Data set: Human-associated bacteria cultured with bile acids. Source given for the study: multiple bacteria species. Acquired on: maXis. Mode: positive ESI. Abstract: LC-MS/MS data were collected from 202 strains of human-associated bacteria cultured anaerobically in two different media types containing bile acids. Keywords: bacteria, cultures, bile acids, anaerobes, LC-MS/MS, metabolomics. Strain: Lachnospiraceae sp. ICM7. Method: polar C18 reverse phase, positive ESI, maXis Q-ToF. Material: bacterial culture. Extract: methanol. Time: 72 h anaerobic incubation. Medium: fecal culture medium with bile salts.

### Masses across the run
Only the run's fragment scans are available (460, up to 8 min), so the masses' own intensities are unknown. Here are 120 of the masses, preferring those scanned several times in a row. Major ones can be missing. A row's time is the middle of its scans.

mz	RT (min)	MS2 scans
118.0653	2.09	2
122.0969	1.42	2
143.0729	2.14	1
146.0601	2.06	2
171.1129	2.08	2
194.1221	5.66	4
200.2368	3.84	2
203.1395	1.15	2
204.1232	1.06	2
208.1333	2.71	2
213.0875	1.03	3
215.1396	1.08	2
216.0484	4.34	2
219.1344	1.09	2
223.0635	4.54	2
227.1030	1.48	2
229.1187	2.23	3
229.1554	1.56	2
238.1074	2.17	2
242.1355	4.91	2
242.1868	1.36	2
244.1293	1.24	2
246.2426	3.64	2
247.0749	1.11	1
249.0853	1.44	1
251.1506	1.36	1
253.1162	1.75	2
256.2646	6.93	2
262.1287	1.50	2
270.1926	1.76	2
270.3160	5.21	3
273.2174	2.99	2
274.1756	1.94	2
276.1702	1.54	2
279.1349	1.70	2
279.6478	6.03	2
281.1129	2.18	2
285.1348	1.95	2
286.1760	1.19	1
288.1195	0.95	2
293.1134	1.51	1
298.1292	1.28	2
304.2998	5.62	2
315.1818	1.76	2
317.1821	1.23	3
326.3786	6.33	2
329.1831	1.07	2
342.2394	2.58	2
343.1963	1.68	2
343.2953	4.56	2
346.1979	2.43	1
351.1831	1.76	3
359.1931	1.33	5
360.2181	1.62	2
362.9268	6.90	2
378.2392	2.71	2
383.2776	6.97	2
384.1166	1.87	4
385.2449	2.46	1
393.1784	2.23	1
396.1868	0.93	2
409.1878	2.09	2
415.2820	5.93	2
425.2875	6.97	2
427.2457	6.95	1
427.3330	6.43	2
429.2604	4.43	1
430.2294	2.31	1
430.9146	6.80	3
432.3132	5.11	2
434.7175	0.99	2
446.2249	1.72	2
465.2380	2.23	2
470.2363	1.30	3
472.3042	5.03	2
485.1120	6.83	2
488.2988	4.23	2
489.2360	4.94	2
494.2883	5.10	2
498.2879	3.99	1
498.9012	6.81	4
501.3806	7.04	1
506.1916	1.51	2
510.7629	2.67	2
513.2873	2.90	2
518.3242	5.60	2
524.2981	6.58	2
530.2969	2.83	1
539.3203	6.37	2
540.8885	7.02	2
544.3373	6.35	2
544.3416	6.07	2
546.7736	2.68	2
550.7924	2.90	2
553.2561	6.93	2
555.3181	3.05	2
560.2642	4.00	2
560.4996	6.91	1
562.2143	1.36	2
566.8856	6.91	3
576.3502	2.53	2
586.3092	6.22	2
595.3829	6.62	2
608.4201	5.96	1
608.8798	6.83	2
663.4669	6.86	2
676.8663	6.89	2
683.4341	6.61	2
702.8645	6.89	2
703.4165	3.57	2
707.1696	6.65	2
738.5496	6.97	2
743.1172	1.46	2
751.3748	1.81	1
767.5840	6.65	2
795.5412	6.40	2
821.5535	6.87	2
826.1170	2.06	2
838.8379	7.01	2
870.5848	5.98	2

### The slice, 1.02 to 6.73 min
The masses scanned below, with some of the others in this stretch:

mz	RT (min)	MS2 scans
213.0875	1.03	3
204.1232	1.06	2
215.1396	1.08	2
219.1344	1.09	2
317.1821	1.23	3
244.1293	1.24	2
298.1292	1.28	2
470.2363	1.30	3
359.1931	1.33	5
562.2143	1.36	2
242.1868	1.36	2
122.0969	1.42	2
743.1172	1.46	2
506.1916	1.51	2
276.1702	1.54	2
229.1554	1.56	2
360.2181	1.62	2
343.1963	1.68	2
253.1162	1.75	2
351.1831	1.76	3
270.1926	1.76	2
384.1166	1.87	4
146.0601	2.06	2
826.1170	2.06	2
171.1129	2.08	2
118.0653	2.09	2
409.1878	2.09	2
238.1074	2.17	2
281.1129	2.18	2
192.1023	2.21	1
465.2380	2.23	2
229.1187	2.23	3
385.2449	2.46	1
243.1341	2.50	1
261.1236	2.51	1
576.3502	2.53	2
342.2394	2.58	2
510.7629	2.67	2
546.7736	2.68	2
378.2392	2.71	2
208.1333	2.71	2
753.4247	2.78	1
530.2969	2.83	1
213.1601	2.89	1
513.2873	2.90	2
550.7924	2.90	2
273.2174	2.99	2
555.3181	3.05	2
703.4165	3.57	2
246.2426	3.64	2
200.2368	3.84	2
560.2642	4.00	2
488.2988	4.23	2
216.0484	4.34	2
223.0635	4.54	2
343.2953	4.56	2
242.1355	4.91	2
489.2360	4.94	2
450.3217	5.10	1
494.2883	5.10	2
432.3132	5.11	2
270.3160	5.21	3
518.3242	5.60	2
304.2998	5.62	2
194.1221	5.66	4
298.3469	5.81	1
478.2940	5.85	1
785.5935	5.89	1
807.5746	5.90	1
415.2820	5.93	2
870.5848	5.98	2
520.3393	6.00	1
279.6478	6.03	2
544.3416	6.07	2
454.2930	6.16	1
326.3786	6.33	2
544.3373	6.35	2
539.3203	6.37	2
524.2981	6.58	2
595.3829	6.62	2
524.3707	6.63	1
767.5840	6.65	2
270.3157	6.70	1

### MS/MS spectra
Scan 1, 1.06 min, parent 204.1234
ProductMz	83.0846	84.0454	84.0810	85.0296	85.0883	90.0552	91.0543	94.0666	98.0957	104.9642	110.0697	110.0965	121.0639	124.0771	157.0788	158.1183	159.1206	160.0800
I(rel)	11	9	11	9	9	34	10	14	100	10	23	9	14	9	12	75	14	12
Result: Ion formula C9H18NO4+; adduct and structure open. Class: Carboxylic acids and derivatives.
Fragment ions: 83.0846: C6H11+; 84.0454: C4H6NO+; 84.0810: C5H10N+; 90.0552: C3H8NO2+; 91.0543: C7H7+; 98.0957: C6H12N+; 110.0965: C7H12N+; 158.1183: C8H16NO2+

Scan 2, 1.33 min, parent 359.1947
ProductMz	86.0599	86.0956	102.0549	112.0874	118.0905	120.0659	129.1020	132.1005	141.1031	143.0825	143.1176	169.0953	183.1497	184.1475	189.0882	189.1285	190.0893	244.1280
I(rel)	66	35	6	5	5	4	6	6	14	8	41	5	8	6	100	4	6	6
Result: Likely formula C15H26N4O6 ([M+H]+, ion C15H27N4O6+). Class: Carboxylic acids and derivatives.
Chance of each structure for C15H26N4O6 [M+H]+: CC(C)CC(NC(=O)CN)C(=O)N1CC(O)CC1C(=O)NCC(=O)O (in silico) 0.10; CCC(C)C(NC(=O)CN)C(=O)N1CC(O)CC1C(=O)NCC(=O)O (in silico) 0.04; something else 0.86
Fragment ions: 86.0599: C4H8NO+; 86.0956: C5H12N+; 102.0549: C4H8NO2+; 112.0874: C5H10N3+; 120.0659: C4H10NO3+; 129.1020: C6H13N2O+; 141.1031: C7H13N2O+; 143.0825: C6H11N2O2+; 143.1176: C7H15N2O+; 183.1497: C10H19N2O+; 189.0882: C7H13N2O4+; 189.1285: C13H17O+

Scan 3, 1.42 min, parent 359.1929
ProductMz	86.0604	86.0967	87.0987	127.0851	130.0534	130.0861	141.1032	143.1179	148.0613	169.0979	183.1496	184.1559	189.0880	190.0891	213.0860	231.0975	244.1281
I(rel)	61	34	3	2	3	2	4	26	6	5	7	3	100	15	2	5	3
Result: Likely formula C15H26N4O6 ([M+H]+, ion C15H27N4O6+). Class: Carboxylic acids and derivatives.
Chance of each structure for C15H26N4O6 [M+H]+: CC(C)CC(NC(=O)CN)C(=O)N1CC(O)CC1C(=O)NCC(=O)O (in silico) 0.10; CCC(C)C(NC(=O)CN)C(=O)N1CC(O)CC1C(=O)NCC(=O)O (in silico) 0.04; something else 0.86
Fragment ions: 86.0604: C4H8NO+; 86.0967: C5H12N+; 141.1032: C7H13N2O+; 143.1179: C7H15N2O+; 148.0613: C5H10NO4+; 169.0979: C8H13N2O2+; 183.1496: C10H19N2O+; 189.0880: C7H13N2O4+; 231.0975: C9H15N2O5+

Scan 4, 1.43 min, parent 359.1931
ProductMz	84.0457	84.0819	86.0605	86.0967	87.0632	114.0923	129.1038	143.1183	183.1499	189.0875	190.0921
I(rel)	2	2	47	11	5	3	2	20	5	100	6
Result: Likely formula C15H26N4O6 ([M+H]+, ion C15H27N4O6+). Class: Carboxylic acids and derivatives.
Chance of each structure for C15H26N4O6 [M+H]+: CC(C)CC(NC(=O)CN)C(=O)N1CC(O)CC1C(=O)NCC(=O)O (in silico) 0.10; CCC(C)C(NC(=O)CN)C(=O)N1CC(O)CC1C(=O)NCC(=O)O (in silico) 0.04; something else 0.86
Fragment ions: 86.0605: C4H8NO+; 86.0967: C5H12N+; 143.1183: C7H15N2O+; 183.1499: C10H19N2O+; 189.0875: C7H13N2O4+

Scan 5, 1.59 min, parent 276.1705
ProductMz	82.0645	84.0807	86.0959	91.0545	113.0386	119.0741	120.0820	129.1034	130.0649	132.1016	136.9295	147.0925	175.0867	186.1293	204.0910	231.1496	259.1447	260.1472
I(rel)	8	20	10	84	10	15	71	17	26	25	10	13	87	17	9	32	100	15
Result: Ion formula C15H22N3O2+; adduct and structure open. Class: Carboxylic acids and derivatives.
Chance of each structure for C15H21N3O2 [M+H]+: 3-(4-aminobutyl)-6-benzylpiperazine-2,5-dione, NCCCCC1NC(=O)C(Cc2ccccc2)NC1=O 0.41; something else 0.59
Fragment ions: 82.0645: C5H8N+; 84.0807: C5H10N+; 86.0959: C5H12N+; 91.0545: C7H7+; 113.0386: C9H5+; 119.0741: C8H9N+•; 130.0649: C9H8N+; 132.1016: C6H14NO2+; 147.0925: C9H11N2+; 175.0867: C10H11N2O+; 231.1496: C14H19N2O+; 259.1447: C15H19N2O2+

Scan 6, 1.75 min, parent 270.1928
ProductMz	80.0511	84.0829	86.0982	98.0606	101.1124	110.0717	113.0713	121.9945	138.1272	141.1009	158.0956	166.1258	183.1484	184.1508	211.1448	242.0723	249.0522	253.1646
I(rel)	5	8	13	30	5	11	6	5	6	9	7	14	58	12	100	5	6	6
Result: Likely formula C12H23N5O2 ([M+H]+, ion C12H24N5O2+). Class: Carboxylic acids and derivatives.
Chance of each structure for C12H23N5O2 [M+H]+: cyclo(L-Leu-Arg), CC(C)CC1NC(=O)C(CCCNC(=N)N)NC1=O 0.49; CCC(C)C1NC(=O)C(CCCNC(=N)N)NC1=O (in silico) 0.08; something else 0.43
Fragment ions: 98.0606: C5H8NO+; 110.0717: C5H8N3+; 113.0713: C5H9N2O+; 138.1272: C9H16N+; 211.1448: C11H19N2O2+

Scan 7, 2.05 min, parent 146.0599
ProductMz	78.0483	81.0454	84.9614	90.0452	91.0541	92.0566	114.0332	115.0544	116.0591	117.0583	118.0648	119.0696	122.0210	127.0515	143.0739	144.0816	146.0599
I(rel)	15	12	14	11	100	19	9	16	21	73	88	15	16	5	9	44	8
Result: Ion formula C9H8NO+; adduct and structure open. Class: Indoles and derivatives. May be an in-source fragment.
Fragment ions: 91.0541: C7H7+; 117.0583: C8H7N+•; 118.0648: C8H8N+; 146.0599: C9H8NO+ precursor

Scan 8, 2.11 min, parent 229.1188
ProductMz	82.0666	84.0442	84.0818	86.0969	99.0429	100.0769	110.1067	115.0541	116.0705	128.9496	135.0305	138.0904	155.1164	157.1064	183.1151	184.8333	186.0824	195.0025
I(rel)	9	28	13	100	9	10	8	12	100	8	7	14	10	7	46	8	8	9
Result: Ion formula C10H17N2O4+; adduct and structure open. Class: Carboxylic acids and derivatives.
Fragment ions: 84.0442: C4H6NO+; 84.0818: C5H10N+; 86.0969: C5H12N+; 115.0541: C9H7+; 116.0705: C5H10NO2+

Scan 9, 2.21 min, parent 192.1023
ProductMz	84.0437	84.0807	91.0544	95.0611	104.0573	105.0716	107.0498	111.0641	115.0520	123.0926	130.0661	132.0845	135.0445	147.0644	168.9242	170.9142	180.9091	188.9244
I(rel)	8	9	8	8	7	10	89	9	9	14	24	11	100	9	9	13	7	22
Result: Ion formula C11H14NO2+; adduct and structure open. May be an in-source fragment.
Fragment ions: 84.0437: C4H6NO+; 84.0807: C5H10N+; 91.0544: C7H7+; 107.0498: C7H7O+; 130.0661: C9H8N+; 135.0445: C8H7O2+

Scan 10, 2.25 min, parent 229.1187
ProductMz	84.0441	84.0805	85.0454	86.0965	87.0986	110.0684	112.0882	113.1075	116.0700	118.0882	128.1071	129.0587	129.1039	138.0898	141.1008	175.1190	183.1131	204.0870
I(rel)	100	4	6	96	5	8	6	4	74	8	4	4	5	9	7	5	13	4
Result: Likely formula C10H16N2O4 ([M+H]+, ion C10H17N2O4+). Class: Carboxylic acids and derivatives.
Fragment ions: 84.0441: C4H6NO+; 84.0805: C5H10N+; 86.0965: C5H12N+; 113.1075: C6H13N2+; 116.0700: C5H10NO2+; 128.1071: C7H14NO+; 183.1131: C9H15N2O2+

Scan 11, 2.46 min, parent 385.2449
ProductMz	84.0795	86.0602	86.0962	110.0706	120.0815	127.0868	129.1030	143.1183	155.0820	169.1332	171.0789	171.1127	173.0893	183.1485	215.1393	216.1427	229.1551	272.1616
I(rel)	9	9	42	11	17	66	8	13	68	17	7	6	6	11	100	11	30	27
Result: Likely formula C18H32N4O5 ([M+H]+, ion C18H33N4O5+). Class: Polypeptides.
Chance of each structure for C18H32N4O5 [M+H]+: CC(C)CC(N)C(=O)NCC(=O)N1CCCC1C(=O)NC(C(=O)O)C(C)C (in silico) 0.09; CCC(C)C(N)C(=O)NCC(=O)N1CCCC1C(=O)NC(C(=O)O)C(C)C (in silico) 0.06; something else 0.85
Fragment ions: 86.0602: C4H8NO+; 86.0962: C5H12N+; 110.0706: C5H8N3+; 120.0815: C8H10N+; 127.0868: C6H11N2O+; 129.1030: C6H13N2O+; 143.1183: C7H15N2O+; 155.0820: C7H11N2O2+; 169.1332: C9H17N2O+; 171.1127: C8H15N2O2+; 183.1485: C10H19N2O+; 215.1393: C10H19N2O3+; 229.1551: C11H21N2O3+; 272.1616: C12H22N3O4+

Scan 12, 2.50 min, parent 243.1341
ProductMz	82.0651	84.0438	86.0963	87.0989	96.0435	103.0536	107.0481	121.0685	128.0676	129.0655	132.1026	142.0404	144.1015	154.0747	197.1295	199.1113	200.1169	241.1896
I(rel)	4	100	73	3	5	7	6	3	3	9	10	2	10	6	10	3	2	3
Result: Ion formula C11H19N2O4+; adduct and structure open. Class: Carboxylic acids and derivatives.
Fragment ions: 82.0651: C5H8N+; 84.0438: C4H6NO+; 86.0963: C5H12N+; 103.0536: C8H7+; 129.0655: C5H9N2O2+; 132.1026: C6H14NO2+; 144.1015: C7H14NO2+; 197.1295: C10H17N2O2+

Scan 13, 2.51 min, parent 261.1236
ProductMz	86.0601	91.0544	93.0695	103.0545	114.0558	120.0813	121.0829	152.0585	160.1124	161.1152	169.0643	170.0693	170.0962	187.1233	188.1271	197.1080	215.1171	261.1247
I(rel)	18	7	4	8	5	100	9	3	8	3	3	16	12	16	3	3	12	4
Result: Ion formula C14H17N2O3+; adduct and structure open. Class: Carboxylic acids and derivatives.
Fragment ions: 86.0601: C4H8NO+; 91.0544: C7H7+; 103.0545: C8H7+; 114.0558: C5H8NO2+; 120.0813: C8H10N+; 160.1124: C11H14N+; 170.0693: C7H10N2O3+•; 170.0962: C12H12N+; 187.1233: C12H15N2+; 261.1247: C14H17N2O3+ precursor

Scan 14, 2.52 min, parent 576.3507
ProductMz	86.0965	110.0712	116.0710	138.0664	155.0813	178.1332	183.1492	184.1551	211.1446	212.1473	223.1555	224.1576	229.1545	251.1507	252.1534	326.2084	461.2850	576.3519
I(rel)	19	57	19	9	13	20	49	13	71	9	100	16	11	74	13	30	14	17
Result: Likely formula C28H45N7O6 ([M+H]+, ion C28H46N7O6+). Class: Polypeptides.
Chance of each structure for C28H45N7O6 [M+H]+: CC(C)CC(NC(=O)C1CCCN1C(=O)C(CC(C)C)NC(=O)C(N)Cc1cnc[nH]1)C(=O)N1CCCC1C(=O)O 0.13; CCC(C)C(NC(=O)C1CCCN1C(=O)C(NC(=O)C(N)Cc1cnc[nH]1)C(C)CC)C(=O)N1CCCC1C(=O)O (in silico) 0.04; CCC(C)C(NC(=O)C(N)Cc1cnc[nH]1)C(=O)N1CCCC1C(=O)NC(CC(C)C)C(=O)N1CCCC1C(=O)O (in silico) 0.03; something else 0.80
Fragment ions: 86.0965: C5H12N+; 110.0712: C5H8N3+; 116.0710: C5H10NO2+; 138.0664: C6H8N3O+; 155.0813: C7H11N2O2+; 178.1332: C10H16N3+; 183.1492: C10H19N2O+; 211.1446: C11H19N2O2+; 223.1555: C11H19N4O+; 229.1545: C11H21N2O3+; 251.1507: C12H19N4O2+; 576.3519: C28H46N7O6+ precursor

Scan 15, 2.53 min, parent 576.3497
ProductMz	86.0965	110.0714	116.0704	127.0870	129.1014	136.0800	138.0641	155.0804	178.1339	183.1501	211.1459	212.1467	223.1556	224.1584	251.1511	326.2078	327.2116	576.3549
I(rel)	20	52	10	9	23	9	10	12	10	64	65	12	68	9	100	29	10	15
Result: Likely formula C28H45N7O6 ([M+H]+, ion C28H46N7O6+). Class: Polypeptides.
Chance of each structure for C28H45N7O6 [M+H]+: CC(C)CC(NC(=O)C1CCCN1C(=O)C(CC(C)C)NC(=O)C(N)Cc1cnc[nH]1)C(=O)N1CCCC1C(=O)O 0.13; CCC(C)C(NC(=O)C1CCCN1C(=O)C(NC(=O)C(N)Cc1cnc[nH]1)C(C)CC)C(=O)N1CCCC1C(=O)O (in silico) 0.04; CCC(C)C(NC(=O)C(N)Cc1cnc[nH]1)C(=O)N1CCCC1C(=O)NC(CC(C)C)C(=O)N1CCCC1C(=O)O (in silico) 0.03; something else 0.80
Fragment ions: 86.0965: C5H12N+; 110.0714: C5H8N3+; 116.0704: C5H10NO2+; 127.0870: C6H11N2O+; 155.0804: C5H9N5O+•; 178.1339: C10H16N3+; 183.1501: C10H19N2O+; 223.1556: C11H19N4O+; 251.1511: C12H19N4O2+; 576.3549: C28H46N7O6+ precursor

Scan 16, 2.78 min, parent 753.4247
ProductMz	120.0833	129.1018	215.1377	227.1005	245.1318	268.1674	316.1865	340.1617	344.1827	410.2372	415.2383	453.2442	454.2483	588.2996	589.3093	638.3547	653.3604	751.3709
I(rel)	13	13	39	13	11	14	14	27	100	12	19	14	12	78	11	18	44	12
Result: Level 4: C42H53FN8O4 | [M+H]+.
Fragment ions: 129.1018: C6H13N2O+; 245.1318: C19H17+; 316.1865: C12H24N6O4+•; 454.2483: C29H32N3O2+

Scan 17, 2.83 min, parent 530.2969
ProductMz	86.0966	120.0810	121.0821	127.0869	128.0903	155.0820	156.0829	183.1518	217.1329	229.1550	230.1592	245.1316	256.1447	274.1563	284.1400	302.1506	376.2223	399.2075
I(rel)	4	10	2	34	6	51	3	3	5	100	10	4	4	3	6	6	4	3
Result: Likely formula C27H39N5O6 ([M+H]+, ion C27H40N5O6+). Class: Polypeptides.
Chance of each structure for C27H39N5O6 [M+H]+: CCC(C)C(NC(=O)C1CCCN1C(=O)C(Cc1ccccc1)NC(=O)C1CCCN1C(=O)CN)C(=O)O 0.49; CC(C)CC(NC(=O)C1CCCN1C(=O)C(Cc1ccccc1)NC(=O)C1CCCN1C(=O)CN)C(=O)O 0.21; something else 0.30
Fragment ions: 120.0810: C8H10N+; 127.0869: C6H11N2O+; 155.0820: C7H11N2O2+; 229.1550: C11H21N2O3+; 256.1447: C15H18N3O+; 284.1400: C16H18N3O2+; 302.1506: C16H20N3O3+; 376.2223: C20H30N3O4+

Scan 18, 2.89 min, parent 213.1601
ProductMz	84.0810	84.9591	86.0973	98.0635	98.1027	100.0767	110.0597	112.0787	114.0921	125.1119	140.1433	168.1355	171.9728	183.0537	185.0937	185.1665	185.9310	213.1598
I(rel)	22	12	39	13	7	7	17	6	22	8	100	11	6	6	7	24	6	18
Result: Ion formula C11H21N2O2+; adduct and structure open. Class: Carboxylic acids and derivatives.
Chance of each structure: 3-[(2S)-butan-2-yl]-6-propan-2-ylpiperazine-2,5-dione, CCC(C)C1NC(=O)C(C(C)C)NC1=O as [M+H]+ 0.06; Valylleucine, CC(C)CC(NC(=O)C(N)C(C)C)C(=O)O as [M+H-H2O]+ 0.04; something else 0.90
Fragment ions: 84.0810: C5H10N+; 86.0973: C5H12N+; 100.0767: C5H10NO+; 110.0597: C6H8NO+; 114.0921: C6H12NO+; 140.1433: C9H18N+; 213.1598: C11H21N2O2+ precursor

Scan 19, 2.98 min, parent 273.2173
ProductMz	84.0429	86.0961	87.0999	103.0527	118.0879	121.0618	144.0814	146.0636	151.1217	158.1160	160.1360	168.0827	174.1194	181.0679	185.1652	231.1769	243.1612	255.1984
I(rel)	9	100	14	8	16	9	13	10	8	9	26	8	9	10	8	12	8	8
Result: Ion formula C14H29N2O3+; adduct and structure open. Class: Carboxylic acids and derivatives.
Fragment ions: 86.0961: C5H12N+; 121.0618: C3H9N2O3+; 144.0814: C10H10N+; 185.1652: C10H21N2O+

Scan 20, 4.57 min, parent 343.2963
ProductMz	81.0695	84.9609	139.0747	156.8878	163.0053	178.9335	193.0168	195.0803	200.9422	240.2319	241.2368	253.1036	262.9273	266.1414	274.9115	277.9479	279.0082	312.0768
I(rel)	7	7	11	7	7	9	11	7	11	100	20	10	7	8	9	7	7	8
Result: Ion formula C19H39N2O3+; adduct and structure open. Class: Carboxylic acids and derivatives.
Fragment ions: 81.0695: C6H9+; 139.0747: C8H11O2+; 240.2319: C15H30NO+

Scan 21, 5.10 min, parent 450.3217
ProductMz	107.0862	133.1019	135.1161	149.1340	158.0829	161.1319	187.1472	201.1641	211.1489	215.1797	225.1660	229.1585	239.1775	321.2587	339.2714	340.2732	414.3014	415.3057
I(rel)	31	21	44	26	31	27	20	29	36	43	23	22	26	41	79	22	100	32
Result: [M+H]+ of glycodeoxycholic acid (C26H43NO5); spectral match. CC(CCC(=O)NCC(=O)O)C1CCC2C3CCC4CC(O)CCC4(C)C3CC(O)C12C No standard was run, so an isomer is possible. Compound class: Lipids and lipid-like molecules > Steroids and steroid derivatives.
Fragment ions: 107.0862: C8H11+; 133.1019: C10H13+; 135.1161: C10H15+; 161.1319: C12H17+; 201.1641: C15H21+; 211.1489: C16H19+; 215.1797: C16H23+; 229.1585: C16H21O+; 321.2587: C24H33+; 414.3014: C26H40NO3+

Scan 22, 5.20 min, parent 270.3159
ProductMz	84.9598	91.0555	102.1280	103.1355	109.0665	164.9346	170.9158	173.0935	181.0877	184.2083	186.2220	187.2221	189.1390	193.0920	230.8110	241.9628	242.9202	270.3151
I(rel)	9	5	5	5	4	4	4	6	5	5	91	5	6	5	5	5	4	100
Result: Ion formula C18H40N+; adduct and structure open. Class: Organonitrogen compounds.
Fragment ions: 102.1280: C6H16N+; 186.2220: C12H28N+; 270.3151: C18H40N+ precursor

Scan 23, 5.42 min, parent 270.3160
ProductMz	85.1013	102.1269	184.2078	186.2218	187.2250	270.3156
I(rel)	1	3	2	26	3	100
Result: Ion formula C18H40N+; adduct and structure open. Class: Organonitrogen compounds.
Fragment ions: 102.1269: C6H16N+; 186.2218: C12H28N+; 270.3156: C18H40N+ precursor

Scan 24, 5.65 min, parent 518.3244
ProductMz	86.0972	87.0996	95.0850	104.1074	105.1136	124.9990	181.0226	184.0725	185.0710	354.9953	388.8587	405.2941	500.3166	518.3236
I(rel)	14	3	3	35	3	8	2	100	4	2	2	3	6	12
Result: Fragments are those of a lysophosphatidylcholine. Mass fits LPC 18:3, C26H48NO7P, as [M+H]+. Double-bond position and branching are not determined.
Fragment ions: 86.0972: C5H12N+; 104.1074: C5H14NO+; 124.9990: C2H6O4P+; 500.3166: C26H47NO6P+; 518.3236: C26H49NO7P+ precursor

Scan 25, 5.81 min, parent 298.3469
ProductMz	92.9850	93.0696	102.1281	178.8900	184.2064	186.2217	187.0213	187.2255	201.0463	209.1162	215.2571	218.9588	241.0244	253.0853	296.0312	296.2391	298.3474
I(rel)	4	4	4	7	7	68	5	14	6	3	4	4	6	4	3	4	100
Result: Ion formula C20H44N+; adduct and structure open. Class: Organonitrogen compounds.
Fragment ions: 102.1281: C6H16N+; 184.2064: C12H26N+; 186.2217: C12H28N+; 298.3474: C20H44N+ precursor

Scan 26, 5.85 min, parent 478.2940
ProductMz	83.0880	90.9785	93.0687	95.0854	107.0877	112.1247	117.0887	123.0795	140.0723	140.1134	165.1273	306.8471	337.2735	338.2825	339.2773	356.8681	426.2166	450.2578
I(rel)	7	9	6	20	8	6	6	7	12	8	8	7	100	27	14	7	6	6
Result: Fragments are those of a lysophosphatidylethanolamine. Mass fits LPE 18:2, C23H44NO7P, as [M+H]+.
Fragment ions: 95.0854: C7H11+; 165.1273: C11H17O+; 337.2735: C21H37O3+; 338.2825: C17H41NO3P+

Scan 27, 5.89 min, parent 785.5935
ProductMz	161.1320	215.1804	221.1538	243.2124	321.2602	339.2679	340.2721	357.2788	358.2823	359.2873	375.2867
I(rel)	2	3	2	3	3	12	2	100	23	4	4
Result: Ion formula C48H81O8+; adduct and structure open. Class: Steroids and steroid derivatives.
Fragment ions: 339.2679: C24H35O+; 357.2788: C24H37O2+

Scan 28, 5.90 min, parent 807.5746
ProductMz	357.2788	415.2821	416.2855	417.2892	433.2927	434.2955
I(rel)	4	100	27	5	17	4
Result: Ion formula C48H80NaO8+; adduct and structure open. Class: Steroids and steroid derivatives.
Fragment ions: 357.2788: C24H37O2+; 415.2821: C24H40NaO4+; 433.2927: C24H42NaO5+

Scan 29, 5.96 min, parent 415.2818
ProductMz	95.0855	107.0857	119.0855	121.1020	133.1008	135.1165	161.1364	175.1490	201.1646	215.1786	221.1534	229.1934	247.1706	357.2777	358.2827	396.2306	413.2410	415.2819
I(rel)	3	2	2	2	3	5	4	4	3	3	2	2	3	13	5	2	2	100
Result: Ion formula C24H40NaO4+; adduct and structure open. Class: Steroids and steroid derivatives. May be an in-source fragment.
Fragment ions: 95.0855: C7H11+; 107.0857: C8H11+; 119.0855: C9H11+; 121.1020: C9H13+; 133.1008: C10H13+; 135.1165: C10H15+; 175.1490: C13H19+; 201.1646: C15H21+; 221.1534: C14H21O2+; 247.1706: C16H23O2+; 415.2819: C24H40NaO4+ precursor

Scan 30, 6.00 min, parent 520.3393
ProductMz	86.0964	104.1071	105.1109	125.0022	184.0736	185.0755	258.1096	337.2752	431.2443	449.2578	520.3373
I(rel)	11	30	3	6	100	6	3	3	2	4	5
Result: Fragments are those of a lysophosphatidylcholine. Mass fits LPC 18:2, C26H50NO7P, as [M+H]+. Double-bond position and branching are not determined.
Fragment ions: 86.0964: C5H12N+; 104.1071: C5H14NO+; 184.0736: C5H15NO4P+; 520.3373: C26H51NO7P+ precursor

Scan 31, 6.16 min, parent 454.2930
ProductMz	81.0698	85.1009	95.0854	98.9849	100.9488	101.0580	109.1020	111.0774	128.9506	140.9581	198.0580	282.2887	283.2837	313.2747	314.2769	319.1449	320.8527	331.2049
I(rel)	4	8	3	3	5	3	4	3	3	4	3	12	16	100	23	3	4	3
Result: LPE 16:0, C21H44NO7P, [M+H]+; lysophosphatidylethanolamine by its class-specific fragments. Branching and the place of the chain on the backbone are not determined.
Fragment ions: 85.1009: C6H13+; 140.9581: CH2O6P+; 313.2747: C19H37O3+

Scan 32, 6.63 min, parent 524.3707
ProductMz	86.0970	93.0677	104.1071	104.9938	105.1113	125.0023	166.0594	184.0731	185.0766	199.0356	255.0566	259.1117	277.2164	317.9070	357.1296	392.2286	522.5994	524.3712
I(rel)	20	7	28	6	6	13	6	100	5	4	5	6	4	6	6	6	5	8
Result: Level 3: LPC 18:0 | C26H54NO7P | [M+H]+. The spectrum gives chain length, not branching or attachment site.
Fragment ions: 86.0970: C5H12N+; 104.1071: C5H14NO+; 184.0731: C5H15NO4P+; 277.2164: C18H29O2+; 524.3712: C26H55NO7P+ precursor

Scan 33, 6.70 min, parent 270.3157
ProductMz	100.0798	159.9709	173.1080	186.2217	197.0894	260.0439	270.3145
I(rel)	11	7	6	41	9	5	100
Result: Ion formula C18H40N+; adduct and structure open. Class: Organonitrogen compounds.
Fragment ions: 186.2217: C12H28N+; 270.3145: C18H40N+ precursor

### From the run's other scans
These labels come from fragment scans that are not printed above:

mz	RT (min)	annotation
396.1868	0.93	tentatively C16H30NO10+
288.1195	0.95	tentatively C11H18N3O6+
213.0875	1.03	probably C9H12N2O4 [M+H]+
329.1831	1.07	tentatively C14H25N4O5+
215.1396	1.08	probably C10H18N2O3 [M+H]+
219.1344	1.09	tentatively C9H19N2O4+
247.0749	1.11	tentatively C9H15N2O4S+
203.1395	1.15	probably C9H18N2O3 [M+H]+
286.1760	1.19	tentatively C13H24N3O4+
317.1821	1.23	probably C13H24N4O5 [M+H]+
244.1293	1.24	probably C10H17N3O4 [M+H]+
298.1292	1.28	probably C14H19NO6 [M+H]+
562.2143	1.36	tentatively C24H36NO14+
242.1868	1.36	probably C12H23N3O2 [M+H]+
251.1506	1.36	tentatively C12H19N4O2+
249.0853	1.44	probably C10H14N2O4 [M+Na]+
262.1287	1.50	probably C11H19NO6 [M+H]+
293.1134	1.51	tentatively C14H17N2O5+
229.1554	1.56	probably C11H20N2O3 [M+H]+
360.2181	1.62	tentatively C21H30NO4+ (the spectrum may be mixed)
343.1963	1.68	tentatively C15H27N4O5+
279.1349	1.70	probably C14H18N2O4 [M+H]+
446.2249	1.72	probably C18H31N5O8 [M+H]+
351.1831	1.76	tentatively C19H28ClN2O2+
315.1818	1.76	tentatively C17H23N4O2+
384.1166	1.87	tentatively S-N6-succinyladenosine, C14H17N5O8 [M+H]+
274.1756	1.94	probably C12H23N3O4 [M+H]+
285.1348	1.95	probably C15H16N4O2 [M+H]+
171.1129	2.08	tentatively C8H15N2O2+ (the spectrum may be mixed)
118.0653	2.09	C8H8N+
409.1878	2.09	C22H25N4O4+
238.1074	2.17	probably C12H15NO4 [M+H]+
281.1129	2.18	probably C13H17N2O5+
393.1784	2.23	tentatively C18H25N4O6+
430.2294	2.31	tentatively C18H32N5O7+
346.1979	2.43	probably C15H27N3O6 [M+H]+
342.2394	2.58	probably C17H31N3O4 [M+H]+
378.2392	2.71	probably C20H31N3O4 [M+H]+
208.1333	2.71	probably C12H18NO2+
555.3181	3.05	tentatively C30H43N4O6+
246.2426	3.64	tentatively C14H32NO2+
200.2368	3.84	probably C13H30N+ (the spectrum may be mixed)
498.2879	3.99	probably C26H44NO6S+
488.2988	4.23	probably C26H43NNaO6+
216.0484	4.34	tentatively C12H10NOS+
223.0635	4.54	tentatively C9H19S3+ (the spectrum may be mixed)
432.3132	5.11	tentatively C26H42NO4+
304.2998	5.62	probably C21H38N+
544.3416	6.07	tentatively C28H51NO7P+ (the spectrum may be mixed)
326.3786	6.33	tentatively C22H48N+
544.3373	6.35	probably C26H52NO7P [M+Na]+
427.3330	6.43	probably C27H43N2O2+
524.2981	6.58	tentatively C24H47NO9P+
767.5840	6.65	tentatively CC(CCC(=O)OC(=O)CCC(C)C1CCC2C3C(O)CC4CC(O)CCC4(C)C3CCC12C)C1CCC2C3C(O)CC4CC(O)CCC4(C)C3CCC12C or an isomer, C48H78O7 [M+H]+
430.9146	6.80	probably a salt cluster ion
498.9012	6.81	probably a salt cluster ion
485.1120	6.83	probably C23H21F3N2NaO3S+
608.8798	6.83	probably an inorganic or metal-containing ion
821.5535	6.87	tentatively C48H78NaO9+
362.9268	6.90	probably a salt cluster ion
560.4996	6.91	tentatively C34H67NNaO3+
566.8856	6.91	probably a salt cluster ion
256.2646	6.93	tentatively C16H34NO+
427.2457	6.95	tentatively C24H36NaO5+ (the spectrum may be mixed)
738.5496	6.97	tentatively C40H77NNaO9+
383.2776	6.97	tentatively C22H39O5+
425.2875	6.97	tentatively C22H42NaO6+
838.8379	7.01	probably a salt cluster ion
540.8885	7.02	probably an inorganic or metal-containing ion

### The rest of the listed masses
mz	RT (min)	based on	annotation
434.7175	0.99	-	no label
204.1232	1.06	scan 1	C9H18NO4+
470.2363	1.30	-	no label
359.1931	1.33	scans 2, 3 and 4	probably C15H26N4O6 [M+H]+
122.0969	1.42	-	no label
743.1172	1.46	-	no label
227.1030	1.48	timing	probably [M+H]+ of the molecule that gives 249.0853 (C10H14N2O4)
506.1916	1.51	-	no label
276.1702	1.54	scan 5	C15H22N3O2+
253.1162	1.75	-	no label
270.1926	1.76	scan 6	probably C12H23N5O2 [M+H]+
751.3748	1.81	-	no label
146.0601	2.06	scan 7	C9H8NO+
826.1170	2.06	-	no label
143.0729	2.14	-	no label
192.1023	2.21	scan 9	C11H14NO2+
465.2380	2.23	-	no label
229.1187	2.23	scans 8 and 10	probably C10H16N2O4 [M+H]+
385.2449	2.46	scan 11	probably C18H32N4O5 [M+H]+
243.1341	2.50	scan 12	C11H19N2O4+
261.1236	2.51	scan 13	C14H17N2O3+
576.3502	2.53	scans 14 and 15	probably C28H45N7O6 [M+H]+
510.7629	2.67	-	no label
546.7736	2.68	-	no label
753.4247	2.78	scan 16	probably C42H53FN8O4 [M+H]+
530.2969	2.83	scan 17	probably C27H39N5O6 [M+H]+
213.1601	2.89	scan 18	C11H21N2O2+
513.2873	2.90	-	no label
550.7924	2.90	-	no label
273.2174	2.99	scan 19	C14H29N2O3+
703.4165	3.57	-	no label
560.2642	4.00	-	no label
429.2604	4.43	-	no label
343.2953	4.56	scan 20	C19H39N2O3+
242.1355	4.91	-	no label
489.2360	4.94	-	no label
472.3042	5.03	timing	probably [M+Na]+ of the molecule that gives 450.3217 (putatively glycodeoxycholic acid)
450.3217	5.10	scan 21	putatively glycodeoxycholic acid, C26H43NO5 [M+H]+
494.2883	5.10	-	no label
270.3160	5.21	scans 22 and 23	C18H40N+
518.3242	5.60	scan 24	LPC 18:3, C26H48NO7P [M+H]+
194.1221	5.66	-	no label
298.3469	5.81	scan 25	C20H44N+
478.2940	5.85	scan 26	LPE 18:2, C23H44NO7P [M+H]+
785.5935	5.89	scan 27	C48H81O8+
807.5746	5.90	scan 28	C48H80NaO8+
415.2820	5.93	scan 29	C24H40NaO4+
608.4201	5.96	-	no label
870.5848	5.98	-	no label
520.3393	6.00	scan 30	LPC 18:2, C26H50NO7P [M+H]+
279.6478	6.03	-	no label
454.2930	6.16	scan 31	LPE 16:0, C21H44NO7P [M+H]+
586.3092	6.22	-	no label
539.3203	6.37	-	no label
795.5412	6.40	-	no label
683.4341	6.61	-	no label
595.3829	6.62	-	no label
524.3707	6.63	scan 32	LPC 18:0, C26H54NO7P [M+H]+
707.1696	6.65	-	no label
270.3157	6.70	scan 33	C18H40N+
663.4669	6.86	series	probably an ethoxylated polymer, in a series 44.026 Da apart in neutral mass
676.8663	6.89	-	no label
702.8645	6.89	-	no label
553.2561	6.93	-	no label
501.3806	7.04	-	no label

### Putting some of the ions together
- At 1.44 min, 2 masses probably come from one molecule, C10H14N2O4: 249.0853 [M+Na]+ and 227.1030 [M+H]+.
- At 5.10 min, 2 masses probably come from one molecule, putatively glycodeoxycholic acid (C26H43NO5): 450.3217 [M+H]+ and 472.3042 [M+Na]+.